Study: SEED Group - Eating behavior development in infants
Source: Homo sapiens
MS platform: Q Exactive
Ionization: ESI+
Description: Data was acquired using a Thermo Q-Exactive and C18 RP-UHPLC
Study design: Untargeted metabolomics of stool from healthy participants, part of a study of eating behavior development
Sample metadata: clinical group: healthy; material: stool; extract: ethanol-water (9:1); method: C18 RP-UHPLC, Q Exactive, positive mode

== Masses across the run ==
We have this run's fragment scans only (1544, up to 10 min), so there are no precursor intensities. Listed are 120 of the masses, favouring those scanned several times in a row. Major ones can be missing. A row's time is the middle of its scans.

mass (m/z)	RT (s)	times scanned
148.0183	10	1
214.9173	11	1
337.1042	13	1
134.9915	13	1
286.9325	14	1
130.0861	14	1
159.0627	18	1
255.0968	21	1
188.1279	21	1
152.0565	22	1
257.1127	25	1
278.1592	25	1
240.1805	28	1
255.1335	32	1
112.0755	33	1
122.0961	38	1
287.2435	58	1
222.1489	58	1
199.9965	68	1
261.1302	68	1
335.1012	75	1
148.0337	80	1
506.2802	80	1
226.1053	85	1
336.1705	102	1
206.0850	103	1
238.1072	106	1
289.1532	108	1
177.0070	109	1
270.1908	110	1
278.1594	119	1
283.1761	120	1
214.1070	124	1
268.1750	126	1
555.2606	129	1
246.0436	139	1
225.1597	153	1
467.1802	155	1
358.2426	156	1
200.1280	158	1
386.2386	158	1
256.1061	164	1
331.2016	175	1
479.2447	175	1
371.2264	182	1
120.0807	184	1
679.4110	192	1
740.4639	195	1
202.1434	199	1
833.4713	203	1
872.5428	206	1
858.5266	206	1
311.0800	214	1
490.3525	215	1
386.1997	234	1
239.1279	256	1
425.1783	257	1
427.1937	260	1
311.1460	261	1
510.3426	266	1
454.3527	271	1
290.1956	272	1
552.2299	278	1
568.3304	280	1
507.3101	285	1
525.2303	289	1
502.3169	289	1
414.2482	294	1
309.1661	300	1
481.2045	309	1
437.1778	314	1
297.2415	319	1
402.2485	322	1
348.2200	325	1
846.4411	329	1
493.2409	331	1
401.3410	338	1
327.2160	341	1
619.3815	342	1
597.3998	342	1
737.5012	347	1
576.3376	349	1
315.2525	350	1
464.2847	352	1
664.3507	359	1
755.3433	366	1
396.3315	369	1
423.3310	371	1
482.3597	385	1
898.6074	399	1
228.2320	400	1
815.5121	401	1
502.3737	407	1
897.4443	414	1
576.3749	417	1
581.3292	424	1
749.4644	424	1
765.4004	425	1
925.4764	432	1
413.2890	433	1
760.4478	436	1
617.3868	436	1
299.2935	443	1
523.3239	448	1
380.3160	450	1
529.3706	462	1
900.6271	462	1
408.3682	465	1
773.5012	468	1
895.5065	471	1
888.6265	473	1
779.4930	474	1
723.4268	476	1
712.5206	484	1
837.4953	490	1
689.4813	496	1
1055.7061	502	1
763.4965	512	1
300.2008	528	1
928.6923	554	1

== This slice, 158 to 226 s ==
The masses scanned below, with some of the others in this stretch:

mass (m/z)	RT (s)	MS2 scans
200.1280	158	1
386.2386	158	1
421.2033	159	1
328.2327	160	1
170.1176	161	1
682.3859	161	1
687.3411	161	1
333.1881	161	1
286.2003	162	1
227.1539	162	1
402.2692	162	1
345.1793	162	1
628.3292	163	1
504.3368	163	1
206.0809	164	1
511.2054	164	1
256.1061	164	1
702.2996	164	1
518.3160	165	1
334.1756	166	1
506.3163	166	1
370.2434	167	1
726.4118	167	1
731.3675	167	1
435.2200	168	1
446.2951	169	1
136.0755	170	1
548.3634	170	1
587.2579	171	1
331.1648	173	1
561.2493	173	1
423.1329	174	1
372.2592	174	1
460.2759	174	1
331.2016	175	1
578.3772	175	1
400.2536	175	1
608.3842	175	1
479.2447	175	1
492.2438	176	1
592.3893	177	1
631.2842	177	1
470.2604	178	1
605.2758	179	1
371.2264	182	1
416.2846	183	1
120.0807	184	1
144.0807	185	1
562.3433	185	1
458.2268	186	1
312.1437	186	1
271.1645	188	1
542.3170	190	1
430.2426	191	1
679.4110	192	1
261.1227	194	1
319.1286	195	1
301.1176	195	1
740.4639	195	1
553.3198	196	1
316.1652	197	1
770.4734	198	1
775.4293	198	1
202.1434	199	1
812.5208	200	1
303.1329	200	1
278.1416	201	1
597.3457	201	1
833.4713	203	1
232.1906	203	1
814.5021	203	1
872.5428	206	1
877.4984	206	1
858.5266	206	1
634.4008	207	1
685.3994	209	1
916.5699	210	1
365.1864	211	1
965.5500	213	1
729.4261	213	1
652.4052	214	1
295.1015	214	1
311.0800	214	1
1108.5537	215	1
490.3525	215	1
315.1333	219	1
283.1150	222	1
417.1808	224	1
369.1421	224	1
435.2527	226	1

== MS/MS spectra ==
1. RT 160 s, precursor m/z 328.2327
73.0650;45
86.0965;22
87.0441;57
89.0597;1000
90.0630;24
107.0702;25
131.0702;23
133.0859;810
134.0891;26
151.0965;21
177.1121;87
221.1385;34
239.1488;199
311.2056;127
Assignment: C14H34NO7+; most likely C14H30O7 as [M+NH4]+. No structure assigned. Likely class: Organooxygen compounds.
Chance of each structure for C14H30O7 [M+NH4]+: 48% CCOCCOCCOCCOCCOCCOCCO; 3% CCC(O)COCCOCCOCCOCCOCCO; 49% none of these
Fragment ions: m/z 311.2056 C14H31O7+ loss of NH3; m/z 239.1488 C10H23O6+ loss of C4H11NO; m/z 177.1121 C8H17O4+; m/z 89.0597 C4H9O2+; m/z 87.0441 C4H7O2+; m/z 73.0650 C4H9O+

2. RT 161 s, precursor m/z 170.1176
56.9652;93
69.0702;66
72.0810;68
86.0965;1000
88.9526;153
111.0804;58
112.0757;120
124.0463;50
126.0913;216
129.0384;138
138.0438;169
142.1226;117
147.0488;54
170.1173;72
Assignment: The ion is C9H16NO2+.
Fragment ions: m/z 170.1173 C9H16NO2+ (precursor); m/z 142.1226 C8H16NO+ loss of CO; m/z 126.0913 C7H12NO+ loss of C2H4O; m/z 112.0757 C6H10NO+ loss of C3H6O; m/z 111.0804 C7H11O+ loss of C2H5NO; m/z 86.0965 C5H12N+ loss of C4H4O2; m/z 72.0810 C4H10N+ loss of C5H6O2; m/z 69.0702 C5H9+

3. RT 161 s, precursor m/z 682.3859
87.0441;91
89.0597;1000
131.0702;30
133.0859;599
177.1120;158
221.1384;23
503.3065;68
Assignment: C28H60NO17+; most likely C28H56O17 as [M+NH4]+. No structure assigned. Likely class: Organooxygen compounds.
Chance of each structure for C28H56O17 [M+NH4]+: 16% OCCOCCOCCOCCOCCOCCOCCOCCOCCOCCOCCOC1OC(CO)C(O)C(O)C1O (in silico); 84% none of these
Fragment ions: m/z 503.3065 C22H47O12+; m/z 177.1120 C8H17O4+; m/z 89.0597 C4H9O2+; m/z 87.0441 C4H7O2+

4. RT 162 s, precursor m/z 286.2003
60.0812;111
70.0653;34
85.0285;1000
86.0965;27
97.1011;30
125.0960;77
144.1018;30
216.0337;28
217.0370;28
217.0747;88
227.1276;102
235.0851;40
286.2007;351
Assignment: acylcarnitine; CAR 8:1; C15H27NO4; [M+H]+.
Fragment ions: m/z 286.2007 C15H28NO4+ (precursor); m/z 227.1276 C12H19O4+ loss of C3H9N; m/z 125.0960 C8H13O+; m/z 85.0285 C4H5O2+; m/z 60.0812 C3H10N+

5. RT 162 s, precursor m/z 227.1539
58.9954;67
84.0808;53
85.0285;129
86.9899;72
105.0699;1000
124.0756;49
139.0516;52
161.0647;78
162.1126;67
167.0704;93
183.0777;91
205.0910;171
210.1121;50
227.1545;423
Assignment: Ion formula probably C15H19N2+. Another ion of the same compound would help confirm this.
Fragment ions: m/z 227.1545 C15H19N2+ (precursor); m/z 105.0699 C8H9+; m/z 84.0808 C5H10N+

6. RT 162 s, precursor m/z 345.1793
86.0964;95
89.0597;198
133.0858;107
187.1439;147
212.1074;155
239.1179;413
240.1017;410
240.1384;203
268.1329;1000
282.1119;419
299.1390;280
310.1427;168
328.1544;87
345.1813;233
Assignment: The ion is C19H25N2O4+.
Fragment ions: m/z 345.1813 C19H25N2O4+ (precursor); m/z 328.1544 C19H22NO4+ loss of NH3; m/z 310.1427 C19H20NO3+ loss of H2O + NH3; m/z 299.1390 C17H19N2O3+ loss of C2H6O; m/z 282.1119 C17H16NO3+; m/z 268.1329 C17H18NO2+ loss of C2H7NO2; m/z 240.1384 C16H18NO+; m/z 240.1017 C15H14NO2+; m/z 239.1179 C15H15N2O+; m/z 212.1074 C14H14NO+; m/z 187.1439 C9H19N2O2+; m/z 86.0964 C5H12N+

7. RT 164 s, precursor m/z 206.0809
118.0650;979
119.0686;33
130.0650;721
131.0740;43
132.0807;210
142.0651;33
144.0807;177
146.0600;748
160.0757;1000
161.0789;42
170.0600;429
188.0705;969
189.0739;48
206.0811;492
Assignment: Indolelactic acid, C11H11NO3, [M+H]+, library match (level 2). SMILES O=C(O)C(O)Cc1c[nH]c2ccccc12.
Fragment ions: m/z 206.0811 C11H12NO3+ (precursor); m/z 188.0705 C11H10NO2+ loss of H2O; m/z 170.0600 C11H8NO+ loss of 2 H2O; m/z 160.0757 C10H10NO+ loss of CH2O2; m/z 146.0600 C9H8NO+ loss of C2H4O2; m/z 144.0807 C10H10N+ loss of CH2O3; m/z 142.0651 C10H8N+ loss of CH2O2 + H2O; m/z 132.0807 C9H10N+ loss of C2H2O3; m/z 130.0650 C9H8N+ indolylmethyl (quinolinium); m/z 118.0650 C8H8N+ loss of C3H4O3

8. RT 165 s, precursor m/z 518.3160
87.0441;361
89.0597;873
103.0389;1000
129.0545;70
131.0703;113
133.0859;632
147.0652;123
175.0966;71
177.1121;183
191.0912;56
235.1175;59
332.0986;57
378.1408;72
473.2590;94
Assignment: C22H48NO12+; most likely C22H44O12 as [M+NH4]+. No structure assigned.
Chance of each structure for C22H44O12 [M+NH4]+: 20% CCOC(=O)COCCOCCOCCOCCOCCOCCOCCOCCOCCO (in silico); 3% COC(=O)CCOCCOCCOCCOCCOCCOCCOCCOCCOCCO; 77% none of these
Fragment ions: m/z 473.2590 C20H41O12+ loss of C2H7N; m/z 235.1175 C10H19O6+; m/z 191.0912 C8H15O5+; m/z 177.1121 C8H17O4+; m/z 175.0966 C8H15O4+; m/z 147.0652 C6H11O4+; m/z 131.0703 C6H11O3+; m/z 129.0545 C6H9O3+; m/z 103.0389 C4H7O3+; m/z 89.0597 C4H9O2+; m/z 87.0441 C4H7O2+

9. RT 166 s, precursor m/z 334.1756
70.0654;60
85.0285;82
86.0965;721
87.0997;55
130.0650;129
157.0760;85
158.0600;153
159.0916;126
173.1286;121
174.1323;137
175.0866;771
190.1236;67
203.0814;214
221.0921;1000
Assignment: C17H24N3O4+; most likely C17H23N3O4 as [M+H]+. No structure assigned.
Chance of each structure for C17H23N3O4 [M+H]+: 11% CC(C)CC(N)C(=O)NC(CC1C(=O)Nc2ccccc21)C(=O)O (in silico); 89% none of these
Fragment ions: m/z 221.0921 C11H13N2O3+; m/z 203.0814 C11H11N2O2+; m/z 175.0866 C10H11N2O+; m/z 173.1286 C8H17N2O2+; m/z 159.0916 C10H11N2+; m/z 158.0600 C10H8NO+; m/z 157.0760 C10H9N2+; m/z 130.0650 C9H8N+; m/z 86.0965 C5H12N+; m/z 85.0285 C4H5O2+; m/z 70.0654 C4H8N+

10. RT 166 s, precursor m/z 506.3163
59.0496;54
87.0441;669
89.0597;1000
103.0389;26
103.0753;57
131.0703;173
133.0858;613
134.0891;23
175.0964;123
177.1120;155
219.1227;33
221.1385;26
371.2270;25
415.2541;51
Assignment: C21H48NO12+; most likely C21H44O12 as [M+NH4]+. No structure assigned.
Fragment ions: m/z 415.2541 C18H39O10+ loss of C3H9NO2; m/z 177.1120 C8H17O4+; m/z 175.0964 C8H15O4+; m/z 131.0703 C6H11O3+; m/z 103.0753 C5H11O2+; m/z 89.0597 C4H9O2+; m/z 87.0441 C4H7O2+; m/z 59.0496 C3H7O+

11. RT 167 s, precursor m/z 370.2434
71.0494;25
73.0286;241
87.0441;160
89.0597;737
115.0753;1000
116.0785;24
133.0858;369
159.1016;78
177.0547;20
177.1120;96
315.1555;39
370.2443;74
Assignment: C16H36NO8+; most likely C16H32O8 as [M+NH4]+. No structure assigned.
Fragment ions: m/z 370.2443 C16H36NO8+ (precursor); m/z 177.1120 C8H17O4+; m/z 159.1016 C8H15O3+; m/z 115.0753 C6H11O2+; m/z 89.0597 C4H9O2+; m/z 87.0441 C4H7O2+; m/z 73.0286 C3H5O2+

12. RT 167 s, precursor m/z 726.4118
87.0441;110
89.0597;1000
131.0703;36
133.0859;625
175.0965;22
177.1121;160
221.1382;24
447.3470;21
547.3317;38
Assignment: C30H64NO18+; most likely C30H60O18 as [M+NH4]+. No structure assigned.
Chance of each structure for C30H60O18 [M+NH4]+: 18% OCCOCCOCCOCCOCCOCCOCCOCCOCCOCCOCCOCCOC1OC(CO)C(O)C(O)C1O (in silico); 82% none of these
Fragment ions: m/z 177.1121 C8H17O4+; m/z 89.0597 C4H9O2+; m/z 87.0441 C4H7O2+

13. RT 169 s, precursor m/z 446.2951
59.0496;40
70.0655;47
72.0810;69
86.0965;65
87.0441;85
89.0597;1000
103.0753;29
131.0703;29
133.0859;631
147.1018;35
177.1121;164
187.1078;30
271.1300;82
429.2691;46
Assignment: C19H44NO10+; most likely C19H40O10 as [M+NH4]+. No structure assigned.
Fragment ions: m/z 429.2691 C19H41O10+ loss of NH3; m/z 177.1121 C8H17O4+; m/z 89.0597 C4H9O2+; m/z 87.0441 C4H7O2+

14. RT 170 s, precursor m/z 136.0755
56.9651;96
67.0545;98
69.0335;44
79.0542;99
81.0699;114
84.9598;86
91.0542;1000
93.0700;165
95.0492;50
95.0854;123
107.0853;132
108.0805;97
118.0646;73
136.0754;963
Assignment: The ion is C8H10NO+.
Fragment ions: m/z 136.0754 C8H10NO+ (precursor); m/z 118.0646 C8H8N+ loss of H2O; m/z 108.0805 C7H10N+ loss of CO; m/z 95.0492 C6H7O+ loss of C2H3N; m/z 93.0700 C7H9+ loss of HNCO; m/z 91.0542 C7H7+ loss of CH3NO; m/z 81.0699 C6H9+ loss of C2HNO; m/z 79.0542 C6H7+ loss of C2H3NO; m/z 69.0335 C4H5O+ loss of C4H5N; m/z 67.0545 C5H7+ loss of C3H3NO

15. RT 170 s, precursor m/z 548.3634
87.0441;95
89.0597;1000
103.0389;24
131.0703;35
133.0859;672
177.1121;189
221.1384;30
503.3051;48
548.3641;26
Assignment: C24H54NO12+; most likely C24H50O12 as [M+NH4]+. No structure assigned.
Chance of each structure for C24H50O12 [M+NH4]+: 13% CCOCCOCCOCCOCCOCCOCCOCCOCCOCCOCCOCCO (in silico); 87% none of these
Fragment ions: m/z 548.3641 C24H54NO12+ (precursor); m/z 503.3051 C22H47O12+ loss of C2H7N; m/z 177.1121 C8H17O4+; m/z 89.0597 C4H9O2+; m/z 87.0441 C4H7O2+

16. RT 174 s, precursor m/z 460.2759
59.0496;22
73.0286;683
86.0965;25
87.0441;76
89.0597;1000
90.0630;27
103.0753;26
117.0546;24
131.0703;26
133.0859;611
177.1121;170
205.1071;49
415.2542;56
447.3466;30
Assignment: C19H42NO11+; most likely C19H38O11 as [M+NH4]+. No structure assigned. Likely class: Carboxylic acids and derivatives.
Chance of each structure for C19H38O11 [M+NH4]+: 21% O=COCCOCCOCCOCCOCCOCCOCCOCCOCCO (in silico); 79% none of these
Fragment ions: m/z 415.2542 C18H39O10+ loss of CH3NO; m/z 205.1071 C9H17O5+; m/z 177.1121 C8H17O4+; m/z 89.0597 C4H9O2+; m/z 87.0441 C4H7O2+; m/z 73.0286 C3H5O2+

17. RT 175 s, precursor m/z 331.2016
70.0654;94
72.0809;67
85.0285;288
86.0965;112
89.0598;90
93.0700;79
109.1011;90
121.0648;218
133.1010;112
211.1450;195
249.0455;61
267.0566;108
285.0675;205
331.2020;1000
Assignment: Ion formula probably C19H27N2O3+. A better scan would help confirm this.
Fragment ions: m/z 331.2020 C19H27N2O3+ (precursor); m/z 211.1450 C11H19N2O2+; m/z 121.0648 C8H9O+; m/z 109.1011 C8H13+; m/z 93.0700 C7H9+; m/z 86.0965 C5H12N+; m/z 85.0285 C4H5O2+; m/z 72.0809 C4H10N+; m/z 70.0654 C4H8N+

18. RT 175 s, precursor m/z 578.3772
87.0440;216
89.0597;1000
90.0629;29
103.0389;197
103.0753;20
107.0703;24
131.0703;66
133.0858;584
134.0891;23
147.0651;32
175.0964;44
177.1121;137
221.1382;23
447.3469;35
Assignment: C25H56NO13+; most likely C25H52O13 as [M+NH4]+. No structure assigned.
Chance of each structure for C25H52O13 [M+NH4]+: 49% COCCOCCOCCOCCOCCOCCOCCOCCOCCOCCOCCOCCO; 3% CC(O)COCCOCCOCCOCCOCCOCCOCCOCCOCCOCCOCCO; 48% none of these
Fragment ions: m/z 177.1121 C8H17O4+; m/z 175.0964 C8H15O4+; m/z 131.0703 C6H11O3+; m/z 103.0389 C4H7O3+; m/z 89.0597 C4H9O2+; m/z 87.0440 C4H7O2+

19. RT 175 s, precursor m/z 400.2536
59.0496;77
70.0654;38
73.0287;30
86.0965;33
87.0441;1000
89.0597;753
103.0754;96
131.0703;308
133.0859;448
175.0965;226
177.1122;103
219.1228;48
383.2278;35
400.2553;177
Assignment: C17H38NO9+; most likely C17H34O9 as [M+NH4]+. No structure assigned.
Fragment ions: m/z 400.2553 C17H38NO9+ (precursor); m/z 219.1228 C10H19O5+; m/z 177.1122 C8H17O4+; m/z 175.0965 C8H15O4+; m/z 131.0703 C6H11O3+; m/z 103.0754 C5H11O2+; m/z 89.0597 C4H9O2+; m/z 87.0441 C4H7O2+; m/z 59.0496 C3H7O+

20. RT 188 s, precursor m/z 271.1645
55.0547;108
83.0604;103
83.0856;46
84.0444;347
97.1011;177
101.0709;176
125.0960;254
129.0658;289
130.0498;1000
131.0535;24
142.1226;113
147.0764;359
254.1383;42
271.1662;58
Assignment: C13H23N2O4+; most likely C13H22N2O4 as [M+H]+. No structure assigned.
Fragment ions: m/z 271.1662 C13H23N2O4+ (precursor); m/z 254.1383 C13H20NO4+ loss of NH3; m/z 147.0764 C5H11N2O3+; m/z 142.1226 C8H16NO+; m/z 130.0498 C5H8NO3+; m/z 129.0658 C5H9N2O2+; m/z 125.0960 C8H13O+; m/z 101.0709 C4H9N2O+; m/z 97.1011 C7H13+; m/z 84.0444 C4H6NO+; m/z 83.0856 C6H11+; m/z 83.0604 C4H7N2+; m/z 55.0547 C4H7+

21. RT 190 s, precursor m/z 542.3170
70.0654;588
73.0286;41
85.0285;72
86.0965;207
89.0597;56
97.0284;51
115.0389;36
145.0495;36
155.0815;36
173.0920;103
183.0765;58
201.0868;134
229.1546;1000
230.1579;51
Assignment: C25H44N5O8+; most likely C25H43N5O8 as [M+H]+. No structure assigned.
Fragment ions: m/z 229.1546 C11H21N2O3+; m/z 201.0868 C8H13N2O4+; m/z 183.0765 C8H11N2O3+; m/z 173.0920 C7H13N2O3+; m/z 97.0284 C5H5O2+; m/z 89.0597 C4H9O2+; m/z 86.0965 C5H12N+; m/z 85.0285 C4H5O2+; m/z 73.0286 C3H5O2+; m/z 70.0654 C4H8N+

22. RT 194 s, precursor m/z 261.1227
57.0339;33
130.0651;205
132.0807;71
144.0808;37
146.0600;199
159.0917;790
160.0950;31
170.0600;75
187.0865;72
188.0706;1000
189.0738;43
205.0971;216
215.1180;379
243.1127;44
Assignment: C14H17N2O3+; most likely C14H16N2O3 as [M+H]+. No structure assigned. Likely class: Carboxylic acids and derivatives.
Chance of each structure for C14H16N2O3 [M+H]+: 12% 3-(1H-indol-3-yl)-2-(propanoylamino)propanoic acid, CCC(=O)NC(Cc1c[nH]c2ccccc12)C(=O)O (in silico); 88% none of these
Fragment ions: m/z 243.1127 C14H15N2O2+ loss of H2O; m/z 215.1180 C13H15N2O+ loss of CH2O2; m/z 205.0971 C11H13N2O2+ loss of C3H4O; m/z 188.0706 C11H10NO2+ loss of C3H7NO; m/z 187.0865 C11H11N2O+ loss of C3H6O2; m/z 170.0600 C11H8NO+ loss of C3H9NO2; m/z 159.0917 C10H11N2+; m/z 146.0600 C9H8NO+; m/z 132.0807 C9H10N+; m/z 130.0651 C9H8N+

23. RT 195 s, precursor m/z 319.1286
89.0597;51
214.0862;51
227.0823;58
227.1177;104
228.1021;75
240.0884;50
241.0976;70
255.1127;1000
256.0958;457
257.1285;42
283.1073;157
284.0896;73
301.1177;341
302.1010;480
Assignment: C16H19N2O5+; most likely C16H18N2O5 as [M+H]+. No structure assigned.
Chance of each structure for C16H18N2O5 [M+H]+: 16% C=CC1=C(C)C(=O)NC1=CC1(O)NC(=O)C(CCC(=O)O)=C1C; 15% C=CC1=C(C)C(=O)NC1(O)C=C1NC(=O)C(CCC(=O)O)=C1C; 12% C=CC1=C(C)C(O)(C=C2NC(=O)C(CCC(=O)O)=C2C)NC1=O; 12% C=CC1=C(C)C(=CC2(O)NC(=O)C(CCC(=O)O)=C2C)NC1=O; 45% none of these
Fragment ions: m/z 302.1010 C16H16NO5+ loss of NH3; m/z 301.1177 C16H17N2O4+ loss of H2O; m/z 283.1073 C16H15N2O3+ loss of 2 H2O; m/z 257.1285 C15H17N2O2+ loss of CH2O3; m/z 256.0958 C15H14NO3+ loss of CH5NO2; m/z 255.1127 C15H15N2O2+ loss of CH2O2 + H2O; m/z 241.0976 C14H13N2O2+ loss of C2H6O3; m/z 228.1021 C14H14NO2+ loss of C2H5NO3; m/z 227.1177 C14H15N2O+ loss of C2H4O4; m/z 227.0823 C13H11N2O2+ loss of C3H8O3; m/z 214.0862 C13H12NO2+; m/z 89.0597 C4H9O2+

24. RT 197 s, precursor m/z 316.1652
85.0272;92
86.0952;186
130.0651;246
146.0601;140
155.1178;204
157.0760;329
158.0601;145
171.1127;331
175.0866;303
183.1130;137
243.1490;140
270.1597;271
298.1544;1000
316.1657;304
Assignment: Level 2: C17H21N3O3 | [M+H]+ | CC(C)CC1NC(=O)C2CC3(O)c4ccccc4NC3N2C1=O Regioisomers cannot be ruled out by MS2.
Fragment ions: m/z 316.1657 C17H22N3O3+ (precursor); m/z 298.1544 C17H20N3O2+ loss of H2O; m/z 270.1597 C16H20N3O+ loss of CH2O2; m/z 243.1490 C15H19N2O+ loss of C2H3NO2; m/z 183.1130 C9H15N2O2+; m/z 175.0866 C10H11N2O+; m/z 171.1127 C8H15N2O2+; m/z 158.0601 C10H8NO+; m/z 157.0760 C10H9N2+; m/z 155.1178 C8H15N2O+; m/z 146.0601 C9H8NO+; m/z 130.0651 C9H8N+

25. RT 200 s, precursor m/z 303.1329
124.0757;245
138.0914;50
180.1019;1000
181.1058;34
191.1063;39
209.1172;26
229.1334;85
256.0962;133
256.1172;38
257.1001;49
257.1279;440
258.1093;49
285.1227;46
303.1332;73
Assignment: The ion is C16H19N2O4+.
Fragment ions: m/z 303.1332 C16H19N2O4+ (precursor); m/z 285.1227 C16H17N2O3+ loss of H2O; m/z 257.1279 C15H17N2O2+ loss of CH2O2; m/z 256.0962 C15H14NO3+ loss of CH5NO; m/z 229.1334 C14H17N2O+ loss of C2H2O3; m/z 180.1019 C10H14NO2+; m/z 138.0914 C8H12NO+; m/z 124.0757 C7H10NO+

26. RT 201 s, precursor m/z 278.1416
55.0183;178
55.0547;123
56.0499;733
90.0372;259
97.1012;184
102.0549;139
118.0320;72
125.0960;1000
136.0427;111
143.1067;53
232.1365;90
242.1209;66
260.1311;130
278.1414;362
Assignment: C12H24NO4S+; most likely C12H23NO4S as [M+H]+. No structure assigned.
Chance of each structure for C12H23NO4S [M+H]+: 9% NC(CCSCCCCCCCC(=O)O)C(=O)O (in silico); 3% CCCCCC(CC(=O)O)SCCC(N)C(=O)O (in silico); 88% none of these
Fragment ions: m/z 278.1414 C12H24NO4S+ (precursor); m/z 260.1311 C12H22NO3S+ loss of H2O; m/z 242.1209 C12H20NO2S+ loss of 2 H2O; m/z 232.1365 C11H22NO2S+ loss of CH2O2; m/z 143.1067 C8H15O2+; m/z 136.0427 C4H10NO2S+; m/z 125.0960 C8H13O+; m/z 118.0320 C4H8NOS+; m/z 102.0549 C4H8NO2+; m/z 97.1012 C7H13+; m/z 90.0372 C3H8NS+; m/z 56.0499 C3H6N+; m/z 55.0547 C4H7+; m/z 55.0183 C3H3O+

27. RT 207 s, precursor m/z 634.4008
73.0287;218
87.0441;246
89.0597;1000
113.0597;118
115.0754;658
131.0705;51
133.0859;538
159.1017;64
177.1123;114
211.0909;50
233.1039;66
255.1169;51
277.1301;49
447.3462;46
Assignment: C28H60NO14+; most likely C28H56O14 as [M+NH4]+. No structure assigned.
Chance of each structure for C28H56O14 [M+NH4]+: 9% C=COCCOCCOCCOCCOCCOCCOCCOCCOCCOCCOCCOCCOCCO (in silico); 4% OCCOCCOCCOCCOCCOCCOCC=CCOCCOCCOCCOCCOCCOCCO (in silico); 4% CCCC(=O)OCCOCCOCCOCCOCCOCCOCCOCCOCCOCCOCCOCCO; 83% none of these
Fragment ions: m/z 255.1169 C20H15+; m/z 177.1123 C8H17O4+; m/z 159.1017 C8H15O3+; m/z 131.0705 C6H11O3+; m/z 115.0754 C6H11O2+; m/z 113.0597 C6H9O2+; m/z 89.0597 C4H9O2+; m/z 87.0441 C4H7O2+; m/z 73.0287 C3H5O2+

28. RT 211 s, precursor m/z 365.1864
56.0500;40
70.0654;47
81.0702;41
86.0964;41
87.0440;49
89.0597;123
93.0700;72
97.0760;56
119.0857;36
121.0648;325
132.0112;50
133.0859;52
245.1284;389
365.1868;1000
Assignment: Small ions: 121.0648 C8H9O+, 119.0857 C9H11+, 97.0760 C5H9N2+, 93.0700 C7H9+, 89.0597 C4H9O2+, 87.0440 C4H7O2+, 86.0964 C5H12N+, 81.0702 C6H9+, 70.0654 C4H8N+, 56.0500 C3H6N+. Commonly read as 89.0597 (polyethylene glycol unit), though other structures fit. No formula scored well. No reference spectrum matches.

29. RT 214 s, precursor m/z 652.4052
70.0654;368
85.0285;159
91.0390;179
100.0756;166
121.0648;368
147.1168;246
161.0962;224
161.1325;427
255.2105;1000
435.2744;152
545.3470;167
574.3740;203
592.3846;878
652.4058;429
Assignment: C35H58NO10+; most likely C35H57NO10 as [M+H]+. No structure assigned.
Chance of each structure for C35H57NO10 [M+H]+: 11% CC(=O)OC1CC(CO)CNC12OC1CC3C4CCC5CC(OC6OC(CO)C(O)C(O)C6O)CCC5(C)C4CCC3(C)C1C2C (in silico); 89% none of these
Fragment ions: m/z 652.4058 C35H58NO10+ (precursor); m/z 592.3846 C33H54NO8+ loss of C2H4O2; m/z 574.3740 C33H52NO7+ loss of C2H6O3; m/z 545.3470 C32H49O7+; m/z 435.2744 C25H39O6+; m/z 255.2105 C19H27+; m/z 161.1325 C12H17+; m/z 161.0962 C11H13O+; m/z 147.1168 C11H15+; m/z 121.0648 C8H9O+; m/z 100.0756 C5H10NO+; m/z 91.0390 C3H7O3+; m/z 85.0285 C4H5O2+; m/z 70.0654 C4H8N+

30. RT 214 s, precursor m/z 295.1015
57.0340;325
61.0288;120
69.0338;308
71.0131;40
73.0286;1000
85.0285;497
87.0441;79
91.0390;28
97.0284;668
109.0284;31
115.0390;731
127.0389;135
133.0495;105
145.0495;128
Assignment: The ion is C11H19O9+.
Fragment ions: m/z 145.0495 C6H9O4+; m/z 133.0495 C5H9O4+; m/z 127.0389 C6H7O3+; m/z 115.0390 C5H7O3+; m/z 97.0284 C5H5O2+; m/z 87.0441 C4H7O2+; m/z 85.0285 C4H5O2+; m/z 73.0286 C3H5O2+; m/z 69.0338 C4H5O+; m/z 61.0288 C2H5O2+; m/z 57.0340 C3H5O+

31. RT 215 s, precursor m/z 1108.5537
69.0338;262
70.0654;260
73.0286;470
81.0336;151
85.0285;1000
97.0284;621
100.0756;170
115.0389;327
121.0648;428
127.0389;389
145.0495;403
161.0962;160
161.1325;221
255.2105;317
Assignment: Ion formula probably C52H86NO24+.
Fragment ions: m/z 255.2105 C19H27+; m/z 161.1325 C12H17+; m/z 161.0962 C11H13O+; m/z 145.0495 C6H9O4+; m/z 127.0389 C6H7O3+; m/z 121.0648 C8H9O+; m/z 115.0389 C5H7O3+; m/z 97.0284 C5H5O2+; m/z 85.0285 C4H5O2+; m/z 81.0336 C5H5O+; m/z 73.0286 C3H5O2+; m/z 69.0338 C4H5O+

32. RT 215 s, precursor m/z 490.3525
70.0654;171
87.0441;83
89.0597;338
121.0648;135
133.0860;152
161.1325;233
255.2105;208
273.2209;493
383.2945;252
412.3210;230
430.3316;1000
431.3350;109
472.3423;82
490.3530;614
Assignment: C29H48NO5+; most likely C29H47NO5 as [M+H]+. No structure assigned. Likely class: Steroids and steroid derivatives.
Chance of each structure for C29H47NO5 [M+H]+: 17% CC(=O)OC1CC(CO)CNC12OC1CC3C4CCC5CC(O)CCC5(C)C4CCC3(C)C1C2C (in silico); 83% none of these
Fragment ions: m/z 490.3530 C29H48NO5+ (precursor); m/z 472.3423 C29H46NO4+ loss of H2O; m/z 430.3316 C27H44NO3+ loss of C2H4O2; m/z 412.3210 C27H42NO2+ loss of C2H6O3; m/z 383.2945 C26H39O2+; m/z 273.2209 C19H29O+; m/z 255.2105 C19H27+; m/z 161.1325 C12H17+; m/z 121.0648 C8H9O+; m/z 87.0441 C4H7O2+; m/z 70.0654 C4H8N+

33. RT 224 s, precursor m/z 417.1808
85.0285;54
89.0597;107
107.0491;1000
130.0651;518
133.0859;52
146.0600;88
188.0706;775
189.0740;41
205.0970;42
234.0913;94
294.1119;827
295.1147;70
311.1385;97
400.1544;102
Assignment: C25H25N2O4+; most likely C25H24N2O4 as [M+H]+. No structure assigned.
Fragment ions: m/z 400.1544 C25H22NO4+ loss of NH3; m/z 311.1385 C18H19N2O3+; m/z 294.1119 C18H16NO3+; m/z 234.0913 C16H12NO+; m/z 205.0970 C11H13N2O2+; m/z 188.0706 C11H10NO2+; m/z 146.0600 C9H8NO+; m/z 130.0651 C9H8N+; m/z 107.0491 C7H7O+; m/z 85.0285 C4H5O2+

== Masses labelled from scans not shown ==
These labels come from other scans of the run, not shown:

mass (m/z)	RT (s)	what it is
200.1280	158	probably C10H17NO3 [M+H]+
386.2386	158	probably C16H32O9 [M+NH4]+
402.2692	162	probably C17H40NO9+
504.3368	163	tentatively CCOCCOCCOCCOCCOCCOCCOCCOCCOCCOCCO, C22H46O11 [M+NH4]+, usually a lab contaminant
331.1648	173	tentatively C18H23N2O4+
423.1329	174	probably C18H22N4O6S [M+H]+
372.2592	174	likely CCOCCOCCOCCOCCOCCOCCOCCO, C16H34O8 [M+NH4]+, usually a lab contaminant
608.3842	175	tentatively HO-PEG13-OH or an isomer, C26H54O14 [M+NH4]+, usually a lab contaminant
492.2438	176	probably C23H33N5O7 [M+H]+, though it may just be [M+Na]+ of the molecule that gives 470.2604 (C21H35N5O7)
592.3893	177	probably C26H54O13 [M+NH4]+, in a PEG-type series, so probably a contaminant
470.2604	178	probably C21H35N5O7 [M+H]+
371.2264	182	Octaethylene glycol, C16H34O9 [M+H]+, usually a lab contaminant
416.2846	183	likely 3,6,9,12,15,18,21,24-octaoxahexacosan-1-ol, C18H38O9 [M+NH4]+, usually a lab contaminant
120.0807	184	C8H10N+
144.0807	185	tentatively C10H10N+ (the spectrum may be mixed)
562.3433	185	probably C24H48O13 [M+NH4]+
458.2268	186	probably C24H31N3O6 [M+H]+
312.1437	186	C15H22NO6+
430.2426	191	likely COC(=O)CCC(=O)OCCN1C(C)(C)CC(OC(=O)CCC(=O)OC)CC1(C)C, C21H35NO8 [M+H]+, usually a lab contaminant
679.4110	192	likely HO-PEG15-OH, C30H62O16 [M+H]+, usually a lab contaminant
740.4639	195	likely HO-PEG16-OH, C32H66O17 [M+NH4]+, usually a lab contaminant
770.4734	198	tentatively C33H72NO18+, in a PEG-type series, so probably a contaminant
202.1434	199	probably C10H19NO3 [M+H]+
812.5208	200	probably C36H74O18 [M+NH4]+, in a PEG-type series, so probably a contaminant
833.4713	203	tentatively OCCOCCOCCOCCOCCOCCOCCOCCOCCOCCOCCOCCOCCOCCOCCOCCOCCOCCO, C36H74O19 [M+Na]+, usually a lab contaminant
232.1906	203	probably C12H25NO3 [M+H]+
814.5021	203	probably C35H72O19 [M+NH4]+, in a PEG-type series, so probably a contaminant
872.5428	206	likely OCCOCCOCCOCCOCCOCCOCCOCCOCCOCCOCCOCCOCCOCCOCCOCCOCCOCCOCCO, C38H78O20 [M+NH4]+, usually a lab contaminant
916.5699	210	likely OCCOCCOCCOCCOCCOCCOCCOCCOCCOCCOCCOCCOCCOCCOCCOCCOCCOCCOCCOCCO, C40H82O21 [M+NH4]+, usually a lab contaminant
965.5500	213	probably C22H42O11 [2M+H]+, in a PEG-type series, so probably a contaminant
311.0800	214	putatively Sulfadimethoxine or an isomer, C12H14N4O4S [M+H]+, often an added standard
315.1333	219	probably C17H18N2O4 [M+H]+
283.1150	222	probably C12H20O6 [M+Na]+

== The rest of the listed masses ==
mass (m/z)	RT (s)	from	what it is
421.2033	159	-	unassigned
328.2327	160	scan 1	probably C14H30O7 [M+NH4]+, in a PEG-type series, so probably a contaminant
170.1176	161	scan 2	C9H16NO2+
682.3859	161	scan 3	probably C28H56O17 [M+NH4]+, in a PEG-type series, so probably a contaminant
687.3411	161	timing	probably [M+Na]+ of the molecule that gives 682.3859 (C28H56O17), in a PEG-type series, so probably a contaminant
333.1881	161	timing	probably [M+Na]+ of the molecule that gives 328.2327 (C14H30O7), in a PEG-type series, so probably a contaminant
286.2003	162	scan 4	CAR 8:1, C15H27NO4 [M+H]+
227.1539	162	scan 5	tentatively C15H19N2+
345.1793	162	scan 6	C19H25N2O4+
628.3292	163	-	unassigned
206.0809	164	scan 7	putatively Indolelactic acid, C11H11NO3 [M+H]+
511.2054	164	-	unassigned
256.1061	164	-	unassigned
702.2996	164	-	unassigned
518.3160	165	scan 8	probably C22H44O12 [M+NH4]+
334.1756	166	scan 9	probably C17H23N3O4 [M+H]+
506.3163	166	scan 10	probably C21H44O12 [M+NH4]+
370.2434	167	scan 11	probably C16H32O8 [M+NH4]+
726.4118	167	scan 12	probably C30H60O18 [M+NH4]+, in a PEG-type series, so probably a contaminant
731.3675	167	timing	probably [M+Na]+ of the molecule that gives 726.4118 (C30H60O18), in a PEG-type series, so probably a contaminant
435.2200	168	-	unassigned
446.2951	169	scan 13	probably C19H40O10 [M+NH4]+
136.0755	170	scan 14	C8H10NO+
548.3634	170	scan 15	probably C24H50O12 [M+NH4]+, in a PEG-type series, so probably a contaminant
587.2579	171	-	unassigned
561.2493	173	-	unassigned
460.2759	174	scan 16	probably C19H38O11 [M+NH4]+
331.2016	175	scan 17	tentatively C19H27N2O3+
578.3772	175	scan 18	probably C25H52O13 [M+NH4]+
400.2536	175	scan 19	probably C17H34O9 [M+NH4]+
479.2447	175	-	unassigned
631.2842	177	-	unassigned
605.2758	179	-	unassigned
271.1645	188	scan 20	probably C13H22N2O4 [M+H]+
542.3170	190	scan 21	probably C25H43N5O8 [M+H]+
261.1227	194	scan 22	probably C14H16N2O3 [M+H]+
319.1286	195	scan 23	probably C16H18N2O5 [M+H]+
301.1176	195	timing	probably [M+H-H2O]+ of the molecule that gives 319.1286 (C16H18N2O5)
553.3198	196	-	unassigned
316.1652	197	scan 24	putatively CC(C)CC1NC(=O)C2CC3(O)c4ccccc4NC3N2C1=O or an isomer, C17H21N3O3 [M+H]+
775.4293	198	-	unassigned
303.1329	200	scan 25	C16H19N2O4+
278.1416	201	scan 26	probably C12H23NO4S [M+H]+
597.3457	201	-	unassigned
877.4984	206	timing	probably [M+Na]+ of the molecule that gives 872.5428 (C38H78O20), usually a lab contaminant
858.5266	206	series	probably an ethoxylated polymer, in a series 44.026 Da apart in neutral mass
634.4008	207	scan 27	probably C28H56O14 [M+NH4]+
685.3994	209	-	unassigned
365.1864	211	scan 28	unassigned
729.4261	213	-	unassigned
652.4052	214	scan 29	probably C35H57NO10 [M+H]+
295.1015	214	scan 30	C11H19O9+
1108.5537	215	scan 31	tentatively C52H86NO24+
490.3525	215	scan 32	probably C29H47NO5 [M+H]+
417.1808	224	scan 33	probably C25H24N2O4 [M+H]+
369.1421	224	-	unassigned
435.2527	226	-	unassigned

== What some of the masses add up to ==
- At 160 s, 2 masses probably come from one molecule, C14H30O7, in a PEG-type series, so probably a contaminant: 328.2327 [M+NH4]+ and 333.1881 [M+Na]+.
- At 161 s, 2 masses probably come from one molecule, C28H56O17, in a PEG-type series, so probably a contaminant: 682.3859 [M+NH4]+ and 687.3411 [M+Na]+.
- At 167 s, 2 masses probably come from one molecule, C30H60O18, in a PEG-type series, so probably a contaminant: 726.4118 [M+NH4]+ and 731.3675 [M+Na]+.
- At 195 s, 2 masses probably come from one molecule, C16H18N2O5: 319.1286 [M+H]+ and 301.1176 [M+H-H2O]+.
- At 206 s, 2 masses probably come from one molecule, likely OCCOCCOCCOCCOCCOCCOCCOCCOCCOCCOCCOCCOCCOCCOCCOCCOCCOCCOCCO (C38H78O20), usually a lab contaminant: 872.5428 [M+NH4]+ and 877.4984 [M+Na]+.